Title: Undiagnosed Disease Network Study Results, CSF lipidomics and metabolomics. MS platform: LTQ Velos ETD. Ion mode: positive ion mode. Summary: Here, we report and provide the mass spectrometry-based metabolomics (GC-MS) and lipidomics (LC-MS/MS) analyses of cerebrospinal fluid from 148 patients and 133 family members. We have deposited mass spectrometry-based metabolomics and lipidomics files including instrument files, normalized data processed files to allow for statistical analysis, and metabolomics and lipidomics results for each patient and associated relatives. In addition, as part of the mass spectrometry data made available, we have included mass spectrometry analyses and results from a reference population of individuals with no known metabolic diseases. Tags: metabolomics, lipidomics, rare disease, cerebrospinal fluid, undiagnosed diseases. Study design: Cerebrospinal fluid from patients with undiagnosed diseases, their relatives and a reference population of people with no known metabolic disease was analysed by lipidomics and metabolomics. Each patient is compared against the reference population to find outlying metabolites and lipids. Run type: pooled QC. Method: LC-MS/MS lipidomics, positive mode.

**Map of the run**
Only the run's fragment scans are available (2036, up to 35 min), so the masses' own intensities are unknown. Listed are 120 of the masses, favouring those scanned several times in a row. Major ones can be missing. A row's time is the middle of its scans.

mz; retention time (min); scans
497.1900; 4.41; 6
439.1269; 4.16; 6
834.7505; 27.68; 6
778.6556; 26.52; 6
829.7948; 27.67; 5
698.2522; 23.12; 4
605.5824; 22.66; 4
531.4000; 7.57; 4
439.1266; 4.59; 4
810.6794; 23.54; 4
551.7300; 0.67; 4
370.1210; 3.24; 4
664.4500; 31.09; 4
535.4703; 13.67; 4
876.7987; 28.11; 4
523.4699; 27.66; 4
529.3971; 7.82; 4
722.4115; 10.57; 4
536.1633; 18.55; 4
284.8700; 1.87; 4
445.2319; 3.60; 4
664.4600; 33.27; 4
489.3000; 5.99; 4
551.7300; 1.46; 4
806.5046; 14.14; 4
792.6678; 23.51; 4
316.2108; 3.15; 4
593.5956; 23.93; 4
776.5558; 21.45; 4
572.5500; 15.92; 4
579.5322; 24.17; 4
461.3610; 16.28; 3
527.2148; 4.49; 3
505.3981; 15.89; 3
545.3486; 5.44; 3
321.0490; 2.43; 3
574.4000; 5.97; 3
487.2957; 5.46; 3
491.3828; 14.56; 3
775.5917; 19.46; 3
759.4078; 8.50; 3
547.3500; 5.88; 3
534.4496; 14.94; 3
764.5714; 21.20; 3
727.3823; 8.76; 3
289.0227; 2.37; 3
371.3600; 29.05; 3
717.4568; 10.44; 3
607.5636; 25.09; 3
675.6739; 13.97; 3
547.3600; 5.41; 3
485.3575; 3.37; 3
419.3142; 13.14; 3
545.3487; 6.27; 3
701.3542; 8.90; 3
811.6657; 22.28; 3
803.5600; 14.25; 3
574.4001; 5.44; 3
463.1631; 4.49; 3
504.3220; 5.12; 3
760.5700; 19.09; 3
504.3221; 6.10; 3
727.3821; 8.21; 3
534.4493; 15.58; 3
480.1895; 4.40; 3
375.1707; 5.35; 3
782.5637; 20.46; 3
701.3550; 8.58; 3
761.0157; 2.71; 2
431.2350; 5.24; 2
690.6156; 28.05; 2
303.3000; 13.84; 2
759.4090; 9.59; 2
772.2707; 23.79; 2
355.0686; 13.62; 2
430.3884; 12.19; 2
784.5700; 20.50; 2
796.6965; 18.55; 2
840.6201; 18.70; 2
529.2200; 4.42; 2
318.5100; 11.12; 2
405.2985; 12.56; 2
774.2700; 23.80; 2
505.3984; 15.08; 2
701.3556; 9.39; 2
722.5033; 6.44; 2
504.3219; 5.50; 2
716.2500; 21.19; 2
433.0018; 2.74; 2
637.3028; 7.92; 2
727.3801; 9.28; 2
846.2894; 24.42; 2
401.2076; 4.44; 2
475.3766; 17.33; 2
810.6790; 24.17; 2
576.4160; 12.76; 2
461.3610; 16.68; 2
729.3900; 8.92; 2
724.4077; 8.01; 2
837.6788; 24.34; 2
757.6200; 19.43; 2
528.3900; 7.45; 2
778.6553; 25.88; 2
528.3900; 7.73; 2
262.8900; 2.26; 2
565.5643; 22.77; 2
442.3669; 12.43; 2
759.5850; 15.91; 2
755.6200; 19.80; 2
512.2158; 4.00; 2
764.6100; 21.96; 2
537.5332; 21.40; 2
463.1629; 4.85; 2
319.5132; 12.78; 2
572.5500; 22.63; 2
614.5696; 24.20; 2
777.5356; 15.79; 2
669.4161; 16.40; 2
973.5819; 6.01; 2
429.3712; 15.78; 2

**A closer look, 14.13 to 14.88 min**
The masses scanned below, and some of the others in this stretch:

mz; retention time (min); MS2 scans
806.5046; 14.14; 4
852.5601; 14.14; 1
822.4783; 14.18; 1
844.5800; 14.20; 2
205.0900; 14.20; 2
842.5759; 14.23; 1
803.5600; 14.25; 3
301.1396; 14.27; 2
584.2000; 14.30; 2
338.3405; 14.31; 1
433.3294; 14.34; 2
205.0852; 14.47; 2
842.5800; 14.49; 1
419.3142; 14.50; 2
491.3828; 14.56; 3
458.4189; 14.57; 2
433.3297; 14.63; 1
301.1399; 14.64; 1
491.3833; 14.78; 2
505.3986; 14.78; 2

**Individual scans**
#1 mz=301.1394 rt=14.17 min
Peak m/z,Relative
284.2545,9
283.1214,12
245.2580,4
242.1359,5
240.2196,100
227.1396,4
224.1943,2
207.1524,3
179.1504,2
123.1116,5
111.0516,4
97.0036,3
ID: Composition C16H22NaO4+; not identified further. Another ion of the same compound would help confirm this.

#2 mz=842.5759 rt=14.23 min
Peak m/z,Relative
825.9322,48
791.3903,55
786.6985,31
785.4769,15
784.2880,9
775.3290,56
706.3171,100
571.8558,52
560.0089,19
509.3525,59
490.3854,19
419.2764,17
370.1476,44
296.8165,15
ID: Best ion formula, uncertain: C50H76N5O6+. Another ion of the same compound would help confirm this. Some main peaks are unassigned, so the spectrum may be mixed.

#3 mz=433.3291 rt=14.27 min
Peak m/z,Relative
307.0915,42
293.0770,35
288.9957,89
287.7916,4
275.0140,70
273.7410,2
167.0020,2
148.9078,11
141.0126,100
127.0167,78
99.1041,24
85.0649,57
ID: Best ion formula, uncertain: C27H45O4+. A better scan would help confirm this. Some main peaks are unassigned, so the spectrum may be mixed.

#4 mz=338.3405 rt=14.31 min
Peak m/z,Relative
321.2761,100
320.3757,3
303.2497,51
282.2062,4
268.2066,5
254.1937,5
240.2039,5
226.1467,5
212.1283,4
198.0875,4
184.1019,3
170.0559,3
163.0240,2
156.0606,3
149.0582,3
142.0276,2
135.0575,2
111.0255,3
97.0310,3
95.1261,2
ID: Best ion formula, uncertain: C22H44NO+. A better scan would help confirm this. Some main peaks are unassigned, so the spectrum may be mixed.

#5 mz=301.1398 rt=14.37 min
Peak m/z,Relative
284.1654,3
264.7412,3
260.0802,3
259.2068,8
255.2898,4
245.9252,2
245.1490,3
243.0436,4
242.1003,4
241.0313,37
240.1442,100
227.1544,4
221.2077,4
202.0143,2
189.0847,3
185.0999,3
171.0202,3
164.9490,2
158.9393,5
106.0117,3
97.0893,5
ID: Best ion formula, uncertain: C16H22NaO4+. Another ion of the same compound would help confirm this.

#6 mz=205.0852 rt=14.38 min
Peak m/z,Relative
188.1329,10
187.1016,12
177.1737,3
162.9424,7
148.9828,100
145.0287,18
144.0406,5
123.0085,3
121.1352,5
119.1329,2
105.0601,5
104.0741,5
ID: Best ion formula, uncertain: C12H13O3+. A better scan would help confirm this. Some main peaks are unassigned, so the spectrum may be mixed.

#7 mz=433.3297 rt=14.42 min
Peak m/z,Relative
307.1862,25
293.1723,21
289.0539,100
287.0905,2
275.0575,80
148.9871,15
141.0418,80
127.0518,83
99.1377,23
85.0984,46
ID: Best ion formula, uncertain: C27H45O4+. A better scan would help confirm this. Some main peaks are unassigned, so the spectrum may be mixed.

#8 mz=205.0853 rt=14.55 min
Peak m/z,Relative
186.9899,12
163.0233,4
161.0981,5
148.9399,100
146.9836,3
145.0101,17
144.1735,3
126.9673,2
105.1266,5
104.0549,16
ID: Composition C12H13O3+; not identified further. A better scan would help confirm this. Some main peaks are unassigned, so the spectrum may be mixed.

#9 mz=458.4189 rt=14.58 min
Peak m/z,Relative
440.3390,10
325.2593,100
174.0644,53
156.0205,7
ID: Composition C27H56NO4+; not identified further. A better scan would help confirm this. Some main peaks are unassigned, so the spectrum may be mixed.

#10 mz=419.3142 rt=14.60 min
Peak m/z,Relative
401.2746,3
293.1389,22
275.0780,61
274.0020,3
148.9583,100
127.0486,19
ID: Composition C26H43O4+; not identified further. A better scan would help confirm this. Some main peaks are unassigned, so the spectrum may be mixed.

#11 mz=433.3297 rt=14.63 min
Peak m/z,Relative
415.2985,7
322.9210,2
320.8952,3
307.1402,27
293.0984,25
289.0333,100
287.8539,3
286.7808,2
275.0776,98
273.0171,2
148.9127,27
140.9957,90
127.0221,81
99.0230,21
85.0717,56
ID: Best ion formula, uncertain: C27H45O4+. A better scan would help confirm this. Some main peaks are unassigned, so the spectrum may be mixed.

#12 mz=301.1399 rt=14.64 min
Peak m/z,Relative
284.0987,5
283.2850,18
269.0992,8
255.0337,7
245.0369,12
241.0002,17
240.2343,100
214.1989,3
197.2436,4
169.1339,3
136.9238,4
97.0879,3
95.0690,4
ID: Composition C16H22NaO4+; not identified further. Another ion of the same compound would help confirm this.

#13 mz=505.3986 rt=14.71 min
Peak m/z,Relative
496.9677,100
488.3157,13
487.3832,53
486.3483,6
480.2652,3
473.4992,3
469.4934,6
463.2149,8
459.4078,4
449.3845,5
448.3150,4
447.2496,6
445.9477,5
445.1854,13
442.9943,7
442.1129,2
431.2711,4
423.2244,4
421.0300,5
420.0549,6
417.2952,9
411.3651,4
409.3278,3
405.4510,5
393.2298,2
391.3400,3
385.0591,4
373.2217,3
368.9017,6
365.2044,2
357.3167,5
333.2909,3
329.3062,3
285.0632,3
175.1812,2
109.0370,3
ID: Best ion formula, uncertain: C30H53N2O4+. A better scan would help confirm this. Some main peaks are unassigned, so the spectrum may be mixed.

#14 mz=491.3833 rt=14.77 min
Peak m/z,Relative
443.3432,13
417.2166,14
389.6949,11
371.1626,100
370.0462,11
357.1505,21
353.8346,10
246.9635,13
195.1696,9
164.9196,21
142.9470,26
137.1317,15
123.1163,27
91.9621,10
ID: Fragments with one fitting formula: 137.1317 C10H17+, 123.1163 C9H15+. Formula: undetermined. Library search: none.

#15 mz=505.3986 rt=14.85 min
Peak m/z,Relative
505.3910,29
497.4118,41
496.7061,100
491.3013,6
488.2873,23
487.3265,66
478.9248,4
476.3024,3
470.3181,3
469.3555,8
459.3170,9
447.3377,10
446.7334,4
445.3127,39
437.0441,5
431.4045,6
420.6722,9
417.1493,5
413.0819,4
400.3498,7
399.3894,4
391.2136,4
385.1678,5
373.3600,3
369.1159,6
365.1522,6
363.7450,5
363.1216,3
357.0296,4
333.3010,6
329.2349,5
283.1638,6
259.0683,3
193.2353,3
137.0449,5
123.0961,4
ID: Best ion formula, uncertain: C30H53N2O4+. A better scan would help confirm this. Some main peaks are unassigned, so the spectrum may be mixed.

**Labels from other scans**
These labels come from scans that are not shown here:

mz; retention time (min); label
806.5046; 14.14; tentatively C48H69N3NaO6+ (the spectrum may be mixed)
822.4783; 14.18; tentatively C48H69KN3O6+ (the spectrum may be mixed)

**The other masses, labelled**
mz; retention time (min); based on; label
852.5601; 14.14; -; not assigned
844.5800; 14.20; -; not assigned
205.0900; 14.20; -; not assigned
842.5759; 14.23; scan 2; tentatively C50H76N5O6+ (the spectrum may be mixed)
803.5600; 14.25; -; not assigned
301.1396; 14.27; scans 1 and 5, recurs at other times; probably C16H22NaO4+ (perhaps background, or a peak's tail)
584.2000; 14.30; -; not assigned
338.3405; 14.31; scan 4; tentatively C22H44NO+ (the spectrum may be mixed)
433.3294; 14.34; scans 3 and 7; tentatively C27H45O4+ (the spectrum may be mixed)
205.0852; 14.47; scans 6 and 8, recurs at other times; tentatively C12H13O3+ (the spectrum may be mixed) (perhaps background, or a peak's tail)
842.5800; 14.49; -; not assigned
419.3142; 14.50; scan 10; probably C26H43O4+ (the spectrum may be mixed)
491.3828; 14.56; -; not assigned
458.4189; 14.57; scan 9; probably C27H56NO4+ (the spectrum may be mixed)
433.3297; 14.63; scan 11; tentatively C27H45O4+ (the spectrum may be mixed)
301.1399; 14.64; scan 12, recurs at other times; probably C16H22NaO4+ (perhaps background, or a peak's tail)
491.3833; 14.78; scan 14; not assigned
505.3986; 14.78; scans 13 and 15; tentatively C30H53N2O4+ (the spectrum may be mixed)